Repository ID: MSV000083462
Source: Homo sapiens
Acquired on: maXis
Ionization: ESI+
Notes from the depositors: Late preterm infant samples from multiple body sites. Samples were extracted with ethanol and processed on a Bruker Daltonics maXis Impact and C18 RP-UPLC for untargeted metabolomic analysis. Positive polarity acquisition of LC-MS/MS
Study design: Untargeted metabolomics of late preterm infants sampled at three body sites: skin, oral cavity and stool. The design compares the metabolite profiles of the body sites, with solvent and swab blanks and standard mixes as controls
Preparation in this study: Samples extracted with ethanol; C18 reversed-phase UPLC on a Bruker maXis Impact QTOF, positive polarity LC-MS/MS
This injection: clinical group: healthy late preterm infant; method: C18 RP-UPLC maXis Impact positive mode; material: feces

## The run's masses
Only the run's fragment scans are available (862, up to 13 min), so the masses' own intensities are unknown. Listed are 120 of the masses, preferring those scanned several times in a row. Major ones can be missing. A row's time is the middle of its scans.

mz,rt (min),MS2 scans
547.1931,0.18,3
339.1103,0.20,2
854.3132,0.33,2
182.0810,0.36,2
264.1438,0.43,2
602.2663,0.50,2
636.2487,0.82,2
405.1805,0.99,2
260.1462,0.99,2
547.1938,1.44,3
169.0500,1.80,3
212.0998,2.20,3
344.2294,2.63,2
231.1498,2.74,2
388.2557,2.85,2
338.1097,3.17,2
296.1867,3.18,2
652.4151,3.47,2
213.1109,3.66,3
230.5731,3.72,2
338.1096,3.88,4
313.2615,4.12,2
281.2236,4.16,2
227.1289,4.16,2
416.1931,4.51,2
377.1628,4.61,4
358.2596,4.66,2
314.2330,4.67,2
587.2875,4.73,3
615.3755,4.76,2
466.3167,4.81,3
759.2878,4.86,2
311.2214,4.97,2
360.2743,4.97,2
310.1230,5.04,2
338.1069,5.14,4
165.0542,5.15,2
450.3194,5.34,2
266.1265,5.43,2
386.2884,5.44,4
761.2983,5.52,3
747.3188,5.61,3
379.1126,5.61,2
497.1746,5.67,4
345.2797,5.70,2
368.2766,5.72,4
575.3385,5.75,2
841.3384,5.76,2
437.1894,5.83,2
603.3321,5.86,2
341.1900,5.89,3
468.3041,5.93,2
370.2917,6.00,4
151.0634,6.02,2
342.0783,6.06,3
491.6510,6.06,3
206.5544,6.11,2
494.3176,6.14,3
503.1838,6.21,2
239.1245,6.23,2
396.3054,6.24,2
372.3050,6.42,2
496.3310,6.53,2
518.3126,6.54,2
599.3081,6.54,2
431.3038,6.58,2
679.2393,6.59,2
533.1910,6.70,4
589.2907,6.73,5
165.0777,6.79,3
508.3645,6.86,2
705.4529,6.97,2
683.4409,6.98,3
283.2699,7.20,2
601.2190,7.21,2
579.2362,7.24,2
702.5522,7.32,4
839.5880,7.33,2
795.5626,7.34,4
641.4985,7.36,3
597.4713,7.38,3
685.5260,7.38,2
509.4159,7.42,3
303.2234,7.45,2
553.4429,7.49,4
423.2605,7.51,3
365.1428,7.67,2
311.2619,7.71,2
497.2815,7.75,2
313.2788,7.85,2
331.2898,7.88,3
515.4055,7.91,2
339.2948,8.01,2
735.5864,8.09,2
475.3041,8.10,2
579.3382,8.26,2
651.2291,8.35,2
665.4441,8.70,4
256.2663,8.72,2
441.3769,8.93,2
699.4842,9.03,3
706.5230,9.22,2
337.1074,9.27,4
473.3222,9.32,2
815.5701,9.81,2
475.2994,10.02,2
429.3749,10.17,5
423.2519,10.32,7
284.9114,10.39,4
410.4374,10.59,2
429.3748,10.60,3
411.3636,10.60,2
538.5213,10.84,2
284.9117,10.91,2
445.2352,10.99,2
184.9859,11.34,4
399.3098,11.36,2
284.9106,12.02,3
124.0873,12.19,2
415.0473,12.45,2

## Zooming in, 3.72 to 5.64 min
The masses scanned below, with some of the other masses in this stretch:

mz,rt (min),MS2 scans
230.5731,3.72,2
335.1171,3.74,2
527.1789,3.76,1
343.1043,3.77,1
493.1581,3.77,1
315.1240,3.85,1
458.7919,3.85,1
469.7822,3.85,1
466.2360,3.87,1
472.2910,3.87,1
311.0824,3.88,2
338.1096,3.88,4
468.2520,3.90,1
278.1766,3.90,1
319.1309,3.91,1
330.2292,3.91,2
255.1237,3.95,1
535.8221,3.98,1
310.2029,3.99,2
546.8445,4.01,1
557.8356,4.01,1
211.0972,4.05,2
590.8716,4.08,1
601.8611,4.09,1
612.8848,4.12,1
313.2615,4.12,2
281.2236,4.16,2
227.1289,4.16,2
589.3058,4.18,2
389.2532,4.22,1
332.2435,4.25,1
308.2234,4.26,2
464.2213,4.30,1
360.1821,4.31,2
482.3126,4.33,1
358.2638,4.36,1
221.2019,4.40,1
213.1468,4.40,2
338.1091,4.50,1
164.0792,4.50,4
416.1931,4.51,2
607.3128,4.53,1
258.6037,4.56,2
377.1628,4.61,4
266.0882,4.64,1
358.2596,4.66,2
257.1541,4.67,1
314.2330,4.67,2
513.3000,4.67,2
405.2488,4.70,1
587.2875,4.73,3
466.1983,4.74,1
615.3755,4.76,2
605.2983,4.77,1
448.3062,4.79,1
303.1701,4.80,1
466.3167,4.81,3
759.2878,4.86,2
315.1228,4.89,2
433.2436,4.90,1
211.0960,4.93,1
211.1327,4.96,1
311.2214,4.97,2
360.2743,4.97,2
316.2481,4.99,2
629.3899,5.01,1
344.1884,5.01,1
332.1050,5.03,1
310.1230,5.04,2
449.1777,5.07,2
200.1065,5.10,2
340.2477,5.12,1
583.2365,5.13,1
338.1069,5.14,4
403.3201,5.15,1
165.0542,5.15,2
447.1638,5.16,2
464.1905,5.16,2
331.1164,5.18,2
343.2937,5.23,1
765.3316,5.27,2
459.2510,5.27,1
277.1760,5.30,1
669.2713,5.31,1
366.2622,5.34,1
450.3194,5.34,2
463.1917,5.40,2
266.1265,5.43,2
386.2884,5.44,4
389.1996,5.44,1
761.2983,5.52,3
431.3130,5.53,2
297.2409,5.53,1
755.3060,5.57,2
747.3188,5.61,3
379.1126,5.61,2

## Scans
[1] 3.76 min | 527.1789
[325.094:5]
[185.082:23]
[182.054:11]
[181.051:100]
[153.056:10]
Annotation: Tentatively COc1cc(C(=O)OCC2OC(Oc3cc(OC)c(OC)c(OC)c3)C(O)C(O)C2O)cc(OC)c1O or a related isomer (C24H30O13, [M+H]+). Likely class: Tannins.
Assigned peaks:
325.094 C15H17O8+
185.082 C9H13O4+
181.051 C9H9O4+
153.056 C8H9O3+
Structure candidates for C24H30O13 [M+H]+, most likely first:
0.12 COc1cc(C(=O)OCC2OC(Oc3cc(OC)c(OC)c(OC)c3)C(O)C(O)C2O)cc(OC)c1O
0.04 COc1cc(OC)c(OC2OC(COC(=O)c3cc(OC)c(O)c(OC)c3)C(O)C(O)C2O)c(OC)c1 (in silico)
0.84 none of these

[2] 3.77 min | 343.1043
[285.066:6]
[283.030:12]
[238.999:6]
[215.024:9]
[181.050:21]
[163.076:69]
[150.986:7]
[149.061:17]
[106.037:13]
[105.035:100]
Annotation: Likely formula C15H20O10 ([M+H-H2O]+, ion C15H19O9+). A better scan would help confirm this.
Assigned peaks:
181.050 C9H9O4+ (loss of C6H10O5)
163.076 C10H11O2+ (loss of C5H8O7)
149.061 C9H9O2+ (loss of C6H10O7)
105.035 C7H5O+
Structure candidates for C15H20O10 [M+H-H2O]+, most likely first:
0.44 COc1cc(C(=O)OCC2OC(O)C(O)C(O)C2O)cc(OC)c1O
0.07 Benzoic acid + 1O, 2MeO, O-Hex, COc1cc(C(=O)OC2OC(CO)C(O)C(O)C2O)cc(OC)c1O
0.49 none of these

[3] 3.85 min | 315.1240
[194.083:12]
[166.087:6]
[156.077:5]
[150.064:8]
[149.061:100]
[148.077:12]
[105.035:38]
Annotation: Likely Diethylene glycol dibenzoate, O=C(OCCOCCOC(=O)c1ccccc1)c1ccccc1 or a close isomer (C18H18O5, [M+H]+).
Assigned peaks:
149.061 C9H9O2+ (loss of C9H10O3)
105.035 C7H5O+
Structure candidates for C18H18O5 [M+H]+, most likely first:
0.47 Diethylene glycol dibenzoate, O=C(OCCOCCOC(=O)c1ccccc1)c1ccccc1
0.53 none of these

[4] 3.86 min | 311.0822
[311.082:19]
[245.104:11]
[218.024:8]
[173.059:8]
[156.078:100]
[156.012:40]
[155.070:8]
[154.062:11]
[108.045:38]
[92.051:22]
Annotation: [M+H]+ of C12H14N4O4S, probably Sulfadimethoxine, COc1cc(NS(=O)(=O)c2ccc(N)cc2)nc(OC)n1. Likely class: Benzene and substituted derivatives.
Assigned peaks:
311.082 C12H15N4O4S+ precursor
245.104 C12H13N4O2+ (loss of H2O2S)
218.024 C6H8N3O4S+ (*S(=O)(=O)Nc1cc(OC)nc(OC)n1)
156.078 C6H10N3O2+ (*Nc1cc(OC)nc(OC)n1)
156.012 C6H6NO2S+ (*S(=O)(=O)c1ccc(N)cc1)
155.070 C8H11O3+ (loss of C4H4N4OS)
154.062 C6H8N3O2+ (*Nc1cc(OC)nc(OC)n1)
108.045 C6H6NO+
92.051 C6H6N+ (*c1ccc(N)cc1)
Structure candidates for C12H14N4O4S [M+H]+, most likely first:
0.79 Sulfadimethoxine, COc1cc(NS(=O)(=O)c2ccc(N)cc2)nc(OC)n1
0.09 sulphamoprine, COc1cc(OC)nc(NS(=O)(=O)c2ccc(N)cc2)n1
0.05 Sulfadoxine, COc1ncnc(NS(=O)(=O)c2ccc(N)cc2)c1OC
0.07 none of these

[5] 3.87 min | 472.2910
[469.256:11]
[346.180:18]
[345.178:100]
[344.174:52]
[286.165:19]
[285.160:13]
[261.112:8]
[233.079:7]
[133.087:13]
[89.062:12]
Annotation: Ion formula probably C24H42NO8+. A better scan would help confirm this.
Assigned peaks:
344.174 C16H26NO7+ (loss of C8H16O)
286.165 C14H24NO5+ (loss of C10H18O3)
233.079 C13H13O4+
133.087 C6H13O3+
89.062 C4H9O2+

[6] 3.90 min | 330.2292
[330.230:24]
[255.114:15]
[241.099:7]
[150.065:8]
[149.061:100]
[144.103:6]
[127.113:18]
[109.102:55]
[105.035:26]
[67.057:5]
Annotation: Ion formula probably C17H32NO5+.
Assigned peaks:
330.230 C17H32NO5+ precursor
149.061 C9H9O2+
144.103 C7H14NO2+ (loss of C10H18O3)
127.113 C8H15O+
109.102 C8H13+
105.035 C7H5O+

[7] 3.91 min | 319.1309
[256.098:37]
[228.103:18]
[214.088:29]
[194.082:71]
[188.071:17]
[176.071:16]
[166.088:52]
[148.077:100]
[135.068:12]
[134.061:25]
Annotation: Ion formula probably C16H19N2O5+.
Assigned peaks:
256.098 C15H14NO3+ (loss of CH5NO2)
228.103 C14H14NO2+ (loss of C2H5NO3)
214.088 C13H12NO2+ (loss of C3H7NO3)
194.082 C10H12NO3+ (loss of C6H7NO2)
188.071 C11H10NO2+ (loss of C5H9NO3)
176.071 C10H10NO2+ (loss of C6H9NO3)
166.088 C9H12NO2+ (loss of C7H7NO3)
148.077 C9H10NO+ (loss of C7H9NO4)
134.061 C8H8NO+ (loss of C8H11NO4)

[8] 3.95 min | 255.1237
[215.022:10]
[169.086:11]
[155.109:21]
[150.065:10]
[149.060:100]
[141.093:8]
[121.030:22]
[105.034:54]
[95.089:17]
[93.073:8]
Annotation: [M+H]+ of C13H18O5, probably 2-[2-(2-hydroxyethoxy)ethoxy]ethyl benzoate, O=C(OCCOCCOCCO)c1ccccc1. Likely class: Benzene and substituted derivatives.
Assigned peaks:
169.086 C9H13O3+ (loss of C4H6O2)
155.109 C9H15O2+ (loss of C4H4O3)
149.060 C9H9O2+ (*CCOC(=O)c1ccccc1)
121.030 C7H5O2+ (*OC(=O)c1ccccc1)
105.034 C7H5O+ benzoyl
Structure candidates for C13H18O5 [M+H]+, most likely first:
0.75 2-[2-(2-hydroxyethoxy)ethoxy]ethyl benzoate, O=C(OCCOCCOCCO)c1ccccc1
0.25 none of these

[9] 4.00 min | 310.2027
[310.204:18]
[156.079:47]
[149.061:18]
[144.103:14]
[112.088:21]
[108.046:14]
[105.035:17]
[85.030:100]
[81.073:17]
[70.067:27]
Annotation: A weak lead: CAR 10:3, C17H27NO4, [M+H]+.
Assigned peaks:
310.204 C17H28NO4+ precursor
149.061 C9H9O2+ (loss of C8H19NO2)
144.103 C7H14NO2+ (loss of C10H14O2)
108.046 C6H6NO+
105.035 C7H5O+
85.030 C4H5O2+

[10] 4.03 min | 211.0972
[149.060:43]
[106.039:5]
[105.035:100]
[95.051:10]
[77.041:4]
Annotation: [M+H]+ of C11H14O4, probably 2-(2-Hydroxyethoxy)ethyl benzoate, O=C(OCCOCCO)c1ccccc1. Likely class: Benzene and substituted derivatives.
Assigned peaks:
149.060 C9H9O2+ (*CCOC(=O)c1ccccc1)
105.035 C7H5O+ benzoyl
95.051 C6H7O+ (loss of C5H8O3)
Structure candidates for C11H14O4 [M+H]+, most likely first:
0.75 2-(2-Hydroxyethoxy)ethyl benzoate, O=C(OCCOCCO)c1ccccc1
0.25 none of these

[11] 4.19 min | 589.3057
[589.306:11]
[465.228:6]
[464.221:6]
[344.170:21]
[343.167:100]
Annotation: [M+H]+ of C33H40N4O6; best candidate, uncertain: C=CC1=C(C)C(CC2=NC(=Cc3[nH]c(CC4NC(=O)C(C)=C4CC)c(C)c3CCC(=O)O)C(CCC(=O)O)=C2C)NC1=O. Likely class: Tetrapyrroles and derivatives.
Assigned peaks:
589.306 C33H41N4O6+ precursor
465.228 C28H33O6+ (loss of C5H8N4)
Structure candidates for C33H40N4O6 [M+H]+, most likely first:
0.59 C=CC1=C(C)C(CC2=NC(=Cc3[nH]c(CC4NC(=O)C(C)=C4CC)c(C)c3CCC(=O)O)C(CCC(=O)O)=C2C)NC1=O
0.41 none of these

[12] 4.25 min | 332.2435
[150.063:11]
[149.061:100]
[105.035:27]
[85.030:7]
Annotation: Ion formula probably C17H34NO5+. A better scan would help confirm this.
Assigned peaks:
149.061 C9H9O2+
105.035 C7H5O+
85.030 C4H5O2+

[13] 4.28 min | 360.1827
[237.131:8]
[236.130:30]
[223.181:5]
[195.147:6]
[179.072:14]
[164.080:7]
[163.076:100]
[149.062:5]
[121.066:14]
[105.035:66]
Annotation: Ion formula probably C20H26NO5+.
Assigned peaks:
236.130 C13H18NO3+ (loss of C7H8O2)
179.072 C10H11O3+ (loss of C10H15NO2)
163.076 C10H11O2+ (loss of C10H15NO3)
149.062 C9H9O2+
121.066 C8H9O+
105.035 C7H5O+

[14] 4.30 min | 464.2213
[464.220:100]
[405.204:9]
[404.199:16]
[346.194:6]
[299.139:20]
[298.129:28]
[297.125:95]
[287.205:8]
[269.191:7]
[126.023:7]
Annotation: Ion formula probably C26H30N3O5+. A better scan would help confirm this.
Assigned peaks:
464.220 C26H30N3O5+ precursor
404.199 C24H26N3O3+ (loss of C2H4O2)
346.194 C22H24N3O+ (loss of C4H6O4)
299.139 C17H19N2O3+ (loss of C9H11NO2)
269.191 C19H25O+ (loss of C7H5N3O4)

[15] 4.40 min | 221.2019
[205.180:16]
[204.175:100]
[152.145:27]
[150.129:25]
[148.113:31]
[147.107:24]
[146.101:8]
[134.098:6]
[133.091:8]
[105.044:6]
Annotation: Ion formula probably C14H25N2+. A better scan would help confirm this.
Assigned peaks:
204.175 C14H22N+ (loss of NH3)
152.145 C10H18N+ (loss of C4H7N)
150.129 C10H16N+ (loss of C4H9N)
148.113 C10H14N+ (loss of C4H11N)
134.098 C9H12N+ (loss of C5H13N)

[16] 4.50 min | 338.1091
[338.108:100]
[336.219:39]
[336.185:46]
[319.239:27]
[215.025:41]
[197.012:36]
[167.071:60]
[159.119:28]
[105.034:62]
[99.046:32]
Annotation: Ion formula probably C18H18NaO5+. The selected precursor is its M+1 isotope peak.

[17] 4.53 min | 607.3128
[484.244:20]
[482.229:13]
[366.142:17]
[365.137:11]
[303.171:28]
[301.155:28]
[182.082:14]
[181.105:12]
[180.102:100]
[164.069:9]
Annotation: Likely formula C33H42N4O7 ([M+H]+, ion C33H43N4O7+). Likely class: Tetrapyrroles and derivatives.
Assigned peaks:
301.155 C17H21N2O3+
182.082 C9H12NO3+
180.102 C10H14NO2+

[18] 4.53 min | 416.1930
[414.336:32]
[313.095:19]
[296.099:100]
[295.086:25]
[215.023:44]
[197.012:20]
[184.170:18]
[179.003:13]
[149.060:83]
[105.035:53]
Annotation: Ion formula probably C19H30NO9+.
Assigned peaks:
313.095 C14H17O8+ (loss of C5H13NO)
296.099 C10H18NO9+ (loss of C9H12)
184.170 C11H22NO+
149.060 C9H9O2+
105.035 C7H5O+

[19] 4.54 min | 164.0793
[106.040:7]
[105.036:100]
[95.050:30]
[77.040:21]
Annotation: Ion formula probably C10H11O2+. The selected precursor is its M+1 isotope peak.

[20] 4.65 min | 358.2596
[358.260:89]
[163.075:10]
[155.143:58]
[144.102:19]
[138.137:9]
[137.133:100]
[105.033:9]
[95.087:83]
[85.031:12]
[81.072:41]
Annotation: Likely formula C19H35NO5 ([M+H]+, ion C19H36NO5+).
Assigned peaks:
358.260 C19H36NO5+ precursor
163.075 C10H11O2+
155.143 C10H19O+
144.102 C7H14NO2+
137.133 C10H17+
105.033 C7H5O+
95.087 C7H11+
81.072 C6H9+

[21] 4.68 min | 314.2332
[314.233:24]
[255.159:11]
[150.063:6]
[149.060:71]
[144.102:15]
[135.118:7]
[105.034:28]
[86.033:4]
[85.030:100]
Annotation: Ion formula probably C17H32NO4+. Likely class: Fatty Acyls.
Assigned peaks:
314.233 C17H32NO4+ precursor
255.159 C14H23O4+ (loss of C3H9N)
149.060 C9H9O2+
144.102 C7H14NO2+ (loss of C10H18O2)
135.118 C10H15+ (loss of C7H17NO4)
105.034 C7H5O+
85.030 C4H5O2+

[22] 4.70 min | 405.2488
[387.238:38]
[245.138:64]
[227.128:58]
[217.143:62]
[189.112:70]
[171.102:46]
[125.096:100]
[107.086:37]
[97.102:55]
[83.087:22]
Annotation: Ion formula probably C20H37O8+.
Assigned peaks:
387.238 C20H35O7+ (loss of H2O)
245.138 C12H21O5+ (loss of C8H16O3)
227.128 C12H19O4+ (loss of C8H18O4)
217.143 C11H21O4+ (loss of C9H16O4)
189.112 C9H17O4+
171.102 C9H15O3+
125.096 C8H13O+
107.086 C8H11+
97.102 C7H13+
83.087 C6H11+

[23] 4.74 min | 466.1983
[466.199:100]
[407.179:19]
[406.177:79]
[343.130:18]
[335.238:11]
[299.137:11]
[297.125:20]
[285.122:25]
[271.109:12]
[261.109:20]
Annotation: Likely formula C25H27N3O6 ([M+H]+, ion C25H28N3O6+). Likely class: Tetrapyrroles and derivatives.
Assigned peaks:
466.199 C25H28N3O6+ precursor
406.177 C23H24N3O4+ (loss of C2H4O2)
285.122 C16H17N2O3+ (loss of C9H11NO3)
271.109 C15H15N2O3+ (loss of C10H13NO3)
261.109 C10H17N2O6+

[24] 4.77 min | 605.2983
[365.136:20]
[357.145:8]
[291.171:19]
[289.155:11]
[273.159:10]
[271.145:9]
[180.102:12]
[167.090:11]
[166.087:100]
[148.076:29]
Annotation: Likely formula C33H40N4O7 ([M+H]+, ion C33H41N4O7+). Likely class: Tetrapyrroles and derivatives.
Assigned peaks:
291.171 C16H23N2O3+
271.145 C16H19N2O2+
180.102 C10H14NO2+
166.087 C9H12NO2+
148.076 C9H10NO+

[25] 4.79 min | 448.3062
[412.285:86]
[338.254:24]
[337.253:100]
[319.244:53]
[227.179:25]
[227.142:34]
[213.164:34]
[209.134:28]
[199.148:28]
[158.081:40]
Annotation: [M+H-H2O]+ of C26H43NO6; best candidate, uncertain: glycocholic acid, CC(CCC(=O)NCC(=O)O)C1CCC2C3C(O)CC4CC(O)CCC4(C)C3CC(O)C12C. Likely class: Steroids and steroid derivatives.
Assigned peaks:
412.285 C26H38NO3+ (loss of 2 H2O)
337.253 C24H33O+
319.244 C24H31+
227.179 C17H23+
227.142 C16H19O+
213.164 C16H21+
209.134 C16H17+
199.148 C15H19+
158.081 C7H12NO3+
Structure candidates for C26H43NO6 [M+H-H2O]+, most likely first:
0.55 glycocholic acid, CC(CCC(=O)NCC(=O)O)C1CCC2C3C(O)CC4CC(O)CCC4(C)C3CC(O)C12C
0.03 CC(CCC(=O)NCC(=O)O)C1CCC2C3(O)CCC4CC(O)CCC4(C)C3CC(O)C12C
0.42 none of these

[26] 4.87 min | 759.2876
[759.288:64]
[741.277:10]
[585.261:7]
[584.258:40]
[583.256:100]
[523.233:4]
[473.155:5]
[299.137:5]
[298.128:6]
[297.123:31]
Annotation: Likely formula C39H42N4O12 ([M+H]+, ion C39H43N4O12+). Likely class: Tetrapyrroles and derivatives. A better scan would help confirm this.
Assigned peaks:
759.288 C39H43N4O12+ precursor
741.277 C39H41N4O11+ (loss of H2O)

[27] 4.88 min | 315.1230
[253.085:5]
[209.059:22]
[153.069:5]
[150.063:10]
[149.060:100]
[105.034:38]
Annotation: [M+H]+ of C18H18O5; best candidate, uncertain: Diethylene glycol dibenzoate, O=C(OCCOCCOC(=O)c1ccccc1)c1ccccc1. Likely class: Benzene and substituted derivatives.
Assigned peaks:
253.085 C16H13O3+ (loss of C2H6O2)
209.059 C14H9O2+ (loss of C4H10O3)
153.069 C12H9+ (loss of C6H10O5)
149.060 C9H9O2+ (loss of C9H10O3)
105.034 C7H5O+
Structure candidates for C18H18O5 [M+H]+, most likely first:
0.52 Diethylene glycol dibenzoate, O=C(OCCOCCOC(=O)c1ccccc1)c1ccccc1
0.08 O=C(OCCOCCO)c1ccc(C(=O)c2ccccc2)cc1 (in silico)
0.40 none of these

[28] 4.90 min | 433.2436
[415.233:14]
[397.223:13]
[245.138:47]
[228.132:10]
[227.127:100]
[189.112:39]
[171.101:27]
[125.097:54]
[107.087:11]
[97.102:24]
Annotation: Probably not a sample metabolite as such: magnesium adduct ion, MgC18H39N3O5S+.

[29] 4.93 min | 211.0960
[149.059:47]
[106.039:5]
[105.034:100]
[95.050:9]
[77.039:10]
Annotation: [M+H]+ of C11H14O4, probably 2-(2-Hydroxyethoxy)ethyl benzoate, O=C(OCCOCCO)c1ccccc1. Likely class: Benzene and substituted derivatives.
Assigned peaks:
149.059 C9H9O2+ (*CCOC(=O)c1ccccc1)
105.034 C7H5O+ benzoyl
95.050 C6H7O+ (loss of C5H8O3)
77.039 C6H5+ phenyl
Structure candidates for C11H14O4 [M+H]+, most likely first:
0.75 2-(2-Hydroxyethoxy)ethyl benzoate, O=C(OCCOCCO)c1ccccc1
0.25 none of these

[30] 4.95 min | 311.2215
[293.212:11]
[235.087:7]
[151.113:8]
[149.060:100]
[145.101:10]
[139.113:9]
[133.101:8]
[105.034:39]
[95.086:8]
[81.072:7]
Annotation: Likely formula C18H30O4 ([M+H]+, ion C18H31O4+).
Assigned peaks:
293.212 C18H29O3+ (loss of H2O)
151.113 C10H15O+ (loss of C8H16O3)
149.060 C9H9O2+
145.101 C11H13+
139.113 C9H15O+ (loss of C9H16O3)
133.101 C10H13+ (loss of C8H18O4)
105.034 C7H5O+
95.086 C7H11+
81.072 C6H9+

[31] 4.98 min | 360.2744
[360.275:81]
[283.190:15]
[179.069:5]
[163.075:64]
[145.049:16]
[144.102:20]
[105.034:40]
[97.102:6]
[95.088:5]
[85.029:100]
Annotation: Likely formula C19H37NO5 ([M+H]+, ion C19H38NO5+). A better scan would help confirm this.
Assigned peaks:
360.275 C19H38NO5+ precursor
283.190 C16H27O4+
163.075 C10H11O2+
145.049 C6H9O4+
144.102 C7H14NO2+
105.034 C7H5O+
97.102 C7H13+
85.029 C4H5O2+

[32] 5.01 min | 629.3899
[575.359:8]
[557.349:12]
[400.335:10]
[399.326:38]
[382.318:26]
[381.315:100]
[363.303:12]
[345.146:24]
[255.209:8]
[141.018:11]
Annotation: Likely formula C33H56O11 ([M+H]+, ion C33H57O11+). Some main peaks are unassigned, so the spectrum may be mixed.

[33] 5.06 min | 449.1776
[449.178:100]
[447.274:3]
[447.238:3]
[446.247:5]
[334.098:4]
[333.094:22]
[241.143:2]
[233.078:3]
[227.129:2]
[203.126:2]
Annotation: Ion formula probably C21H30NaO9+.
Assigned peaks:
449.178 C21H30NaO9+ precursor
333.094 C15H18NaO7+ (loss of C6H12O2)
233.078 C11H14NaO4+
227.129 C12H19O4+

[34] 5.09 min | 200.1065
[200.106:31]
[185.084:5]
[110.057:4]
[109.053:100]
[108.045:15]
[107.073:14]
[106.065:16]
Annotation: Tentatively 3-(4-methylanilino)phenol, Cc1ccc(Nc2cccc(O)c2)cc1 or a related isomer (C13H13NO, [M+H]+). Likely class: Benzene and substituted derivatives.
Assigned peaks:
200.106 C13H14NO+ precursor
108.045 C6H6NO+ (loss of C7H8)
106.065 C7H8N+ (loss of C6H6O)

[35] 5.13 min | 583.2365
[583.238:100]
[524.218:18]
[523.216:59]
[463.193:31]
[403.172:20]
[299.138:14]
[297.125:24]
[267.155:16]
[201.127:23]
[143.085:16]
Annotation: Ion formula probably C28H39O13+. A better scan would help confirm this.
Assigned peaks:
583.238 C28H39O13+ precursor
523.216 C26H35O11+ (loss of C2H4O2)
463.193 C24H31O9+ (loss of C4H8O4)
403.172 C22H27O7+ (loss of C6H12O6)
297.125 C22H17O+
201.127 C14H17O+
143.085 C11H11+

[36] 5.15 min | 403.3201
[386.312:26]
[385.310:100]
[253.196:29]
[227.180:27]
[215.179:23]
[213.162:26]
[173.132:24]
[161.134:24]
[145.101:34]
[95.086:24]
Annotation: Ion formula probably C26H43O3+. A better scan would help confirm this.
Assigned peaks:
385.310 C26H41O2+ (loss of H2O)
227.180 C17H23+ (loss of C9H20O3)
215.179 C16H23+ (loss of C10H20O3)
213.162 C16H21+ (loss of C10H22O3)
173.132 C13H17+
161.134 C12H17+
145.101 C11H13+
95.086 C7H11+

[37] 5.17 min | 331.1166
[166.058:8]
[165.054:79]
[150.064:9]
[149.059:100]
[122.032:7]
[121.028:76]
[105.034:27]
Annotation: Likely formula C18H18O6 ([M+H]+, ion C18H19O6+). Likely class: Benzene and substituted derivatives.
Assigned peaks:
165.054 C9H9O3+ (loss of C9H10O3)
149.059 C9H9O2+ (loss of C9H10O4)
121.028 C7H5O2+
105.034 C7H5O+
Structure candidates for C18H18O6 [M+H]+, most likely first:
0.16 O=C(OCCOCCOC(=O)c1ccc(O)cc1)c1ccccc1 (in silico)
0.03 O=C(OCCOCCOC(=O)c1ccccc1O)c1ccccc1 (in silico)
0.81 none of these

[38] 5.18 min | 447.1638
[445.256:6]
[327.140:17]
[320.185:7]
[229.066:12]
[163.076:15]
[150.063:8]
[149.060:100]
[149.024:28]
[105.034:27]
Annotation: Ion formula probably C23H27O9+.
Assigned peaks:
229.066 C17H9O+
163.076 C10H11O2+
149.060 C9H9O2+
149.024 C8H5O3+
105.034 C7H5O+
Structure candidates for C23H26O9 [M+H]+, most likely first:
0.15 O=C(OCCOCCOCCOCCOC(=O)c1ccccc1C(=O)O)c1ccccc1 (in silico)
0.85 none of these

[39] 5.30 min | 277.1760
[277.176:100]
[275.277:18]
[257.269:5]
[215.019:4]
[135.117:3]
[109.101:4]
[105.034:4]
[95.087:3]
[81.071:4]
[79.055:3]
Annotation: Ion formula probably C15H26NaO3+. A better scan would help confirm this.

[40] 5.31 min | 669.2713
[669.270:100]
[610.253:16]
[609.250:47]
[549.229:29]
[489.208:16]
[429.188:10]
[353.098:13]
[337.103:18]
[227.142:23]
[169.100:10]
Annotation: Ion formula probably C30H46NaO15+. A better scan would help confirm this.
Assigned peaks:
669.270 C30H46NaO15+ precursor
609.250 C28H42NaO13+ (loss of C2H4O2)
489.208 C24H34NaO9+ (loss of C6H12O6)
429.188 C22H30NaO7+

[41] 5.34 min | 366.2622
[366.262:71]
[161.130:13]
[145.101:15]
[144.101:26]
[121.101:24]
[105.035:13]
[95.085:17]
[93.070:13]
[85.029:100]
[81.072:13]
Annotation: A weak lead: CAR 14:3, C21H35NO4, [M+H]+.
Assigned peaks:
366.262 C21H36NO4+ precursor
145.101 C11H13+
144.101 C7H14NO2+
121.101 C9H13+
105.035 C7H5O+
95.085 C7H11+
93.070 C7H9+
85.029 C4H5O2+

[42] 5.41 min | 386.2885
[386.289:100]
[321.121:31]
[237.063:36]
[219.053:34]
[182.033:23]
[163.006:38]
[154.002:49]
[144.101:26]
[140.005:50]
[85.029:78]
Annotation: The ion is C21H40NO5+. A better scan would help confirm this. Some main peaks are unassigned, so the spectrum may be mixed.

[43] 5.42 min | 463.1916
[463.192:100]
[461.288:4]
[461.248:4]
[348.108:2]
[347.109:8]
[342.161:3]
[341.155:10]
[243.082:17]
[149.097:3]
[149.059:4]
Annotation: Ion formula probably C22H32NaO9+. A better scan would help confirm this.
Assigned peaks:
463.192 C22H32NaO9+ precursor
347.109 C16H20NaO7+ (loss of C6H12O2)
341.155 C15H26NaO7+ (loss of C7H6O2)
149.097 C10H13O+

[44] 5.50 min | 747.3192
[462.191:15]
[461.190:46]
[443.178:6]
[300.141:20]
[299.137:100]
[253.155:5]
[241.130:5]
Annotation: Ion formula probably C39H47N4O11+. A better scan would help confirm this.
Assigned peaks:
253.155 C13H21N2O3+

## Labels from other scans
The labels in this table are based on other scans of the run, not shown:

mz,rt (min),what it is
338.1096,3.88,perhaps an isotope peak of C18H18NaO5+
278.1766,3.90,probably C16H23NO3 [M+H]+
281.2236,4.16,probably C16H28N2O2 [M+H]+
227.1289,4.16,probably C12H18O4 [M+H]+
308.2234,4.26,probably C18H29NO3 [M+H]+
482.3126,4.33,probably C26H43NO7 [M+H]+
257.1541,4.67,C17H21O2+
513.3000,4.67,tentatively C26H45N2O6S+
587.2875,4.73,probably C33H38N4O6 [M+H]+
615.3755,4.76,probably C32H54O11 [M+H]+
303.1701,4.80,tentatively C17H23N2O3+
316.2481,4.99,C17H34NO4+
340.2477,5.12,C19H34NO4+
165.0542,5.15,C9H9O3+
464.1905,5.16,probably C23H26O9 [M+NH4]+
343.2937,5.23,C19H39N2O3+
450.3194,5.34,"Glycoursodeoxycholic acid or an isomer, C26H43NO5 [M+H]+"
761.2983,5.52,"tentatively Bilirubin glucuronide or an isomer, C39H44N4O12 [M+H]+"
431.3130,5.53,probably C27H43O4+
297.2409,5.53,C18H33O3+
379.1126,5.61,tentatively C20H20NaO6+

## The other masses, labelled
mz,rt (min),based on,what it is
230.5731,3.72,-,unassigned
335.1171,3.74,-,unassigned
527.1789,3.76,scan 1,"tentatively COc1cc(C(=O)OCC2OC(Oc3cc(OC)c(OC)c(OC)c3)C(O)C(O)C2O)cc(OC)c1O or an isomer, C24H30O13 [M+H]+"
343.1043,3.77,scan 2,probably C15H20O10 [M+H-H2O]+
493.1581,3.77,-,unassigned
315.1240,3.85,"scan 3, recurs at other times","likely Diethylene glycol dibenzoate or an isomer, C18H18O5 [M+H]+, usually a lab contaminant (perhaps background, or a peak's tail)"
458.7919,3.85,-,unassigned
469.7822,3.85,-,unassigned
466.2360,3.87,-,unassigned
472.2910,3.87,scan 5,tentatively C24H42NO8+
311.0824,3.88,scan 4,"likely Sulfadimethoxine, C12H14N4O4S [M+H]+, often an added standard"
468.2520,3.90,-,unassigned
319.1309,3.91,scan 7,tentatively C16H19N2O5+
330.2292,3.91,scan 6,tentatively C17H32NO5+
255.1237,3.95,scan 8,"likely 2-[2-(2-hydroxyethoxy)ethoxy]ethyl benzoate, C13H18O5 [M+H]+, usually a lab contaminant"
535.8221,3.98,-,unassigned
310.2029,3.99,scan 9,"tentatively CAR 10:3, C17H27NO4 [M+H]+"
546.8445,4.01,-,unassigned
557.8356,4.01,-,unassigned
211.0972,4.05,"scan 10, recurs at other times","likely 2-(2-Hydroxyethoxy)ethyl benzoate, C11H14O4 [M+H]+, usually a lab contaminant (perhaps background, or a peak's tail)"
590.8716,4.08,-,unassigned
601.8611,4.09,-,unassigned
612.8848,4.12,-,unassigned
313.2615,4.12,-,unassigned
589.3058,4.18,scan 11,"tentatively C=CC1=C(C)C(CC2=NC(=Cc3[nH]c(CC4NC(=O)C(C)=C4CC)c(C)c3CCC(=O)O)C(CCC(=O)O)=C2C)NC1=O, C33H40N4O6 [M+H]+"
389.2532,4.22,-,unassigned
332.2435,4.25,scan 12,tentatively C17H34NO5+
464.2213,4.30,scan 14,tentatively C26H30N3O5+
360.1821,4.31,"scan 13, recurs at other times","tentatively C20H26NO5+ (perhaps background, or a peak's tail)"
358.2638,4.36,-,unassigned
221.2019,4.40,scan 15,tentatively C14H25N2+
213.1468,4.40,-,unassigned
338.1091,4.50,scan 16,perhaps an isotope peak of C18H18NaO5+
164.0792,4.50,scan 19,perhaps an isotope peak of C10H11O2+
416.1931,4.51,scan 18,tentatively C19H30NO9+
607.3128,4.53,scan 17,probably C33H42N4O7 [M+H]+
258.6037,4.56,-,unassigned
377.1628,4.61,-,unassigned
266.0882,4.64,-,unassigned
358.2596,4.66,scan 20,probably C19H35NO5 [M+H]+
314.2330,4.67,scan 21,tentatively C17H32NO4+
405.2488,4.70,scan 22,tentatively C20H37O8+
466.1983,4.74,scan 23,probably C25H27N3O6 [M+H]+
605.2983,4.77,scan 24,probably C33H40N4O7 [M+H]+
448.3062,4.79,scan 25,"tentatively glycocholic acid, C26H43NO6 [M+H-H2O]+"
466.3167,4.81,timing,probably [M+H]+ of the molecule that gives 448.3062 (tentatively glycocholic acid)
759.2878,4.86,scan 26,probably C39H42N4O12 [M+H]+
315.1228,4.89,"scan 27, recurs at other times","tentatively Diethylene glycol dibenzoate, C18H18O5 [M+H]+, usually a lab contaminant (perhaps background, or a peak's tail)"
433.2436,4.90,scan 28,probably a magnesium adduct ion
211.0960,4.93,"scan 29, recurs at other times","likely 2-(2-Hydroxyethoxy)ethyl benzoate, C11H14O4 [M+H]+, usually a lab contaminant (perhaps background, or a peak's tail)"
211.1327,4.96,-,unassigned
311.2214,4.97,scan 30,probably C18H30O4 [M+H]+
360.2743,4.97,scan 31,probably C19H37NO5 [M+H]+
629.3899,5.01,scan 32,probably C33H56O11 [M+H]+ (the spectrum may be mixed)
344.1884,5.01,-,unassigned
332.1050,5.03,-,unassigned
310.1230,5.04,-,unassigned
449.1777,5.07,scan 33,tentatively C21H30NaO9+
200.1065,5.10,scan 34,"tentatively 3-(4-methylanilino)phenol or an isomer, C13H13NO [M+H]+"
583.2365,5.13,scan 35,tentatively C28H39O13+
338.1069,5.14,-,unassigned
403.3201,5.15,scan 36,tentatively C26H43O3+
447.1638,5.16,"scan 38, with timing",probably [M+H]+ of the molecule that gives 464.1905 (C23H26O9)
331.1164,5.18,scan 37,probably C18H18O6 [M+H]+
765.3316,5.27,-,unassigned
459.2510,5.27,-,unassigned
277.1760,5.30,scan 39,tentatively C15H26NaO3+
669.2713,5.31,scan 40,tentatively C30H46NaO15+
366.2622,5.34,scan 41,"tentatively CAR 14:3, C21H35NO4 [M+H]+"
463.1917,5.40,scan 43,tentatively C22H32NaO9+
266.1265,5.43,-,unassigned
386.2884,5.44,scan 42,probably C21H40NO5+ (the spectrum may be mixed)
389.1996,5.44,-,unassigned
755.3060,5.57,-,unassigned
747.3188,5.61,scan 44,tentatively C39H47N4O11+

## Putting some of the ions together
- At 4.79 min, 2 masses probably come from one molecule, tentatively glycocholic acid (C26H43NO6): 448.3062 [M+H-H2O]+ and 466.3167 [M+H]+.
- At 5.16 min, 2 masses probably come from one molecule, C23H26O9: 464.1905 [M+NH4]+ and 447.1638 [M+H]+.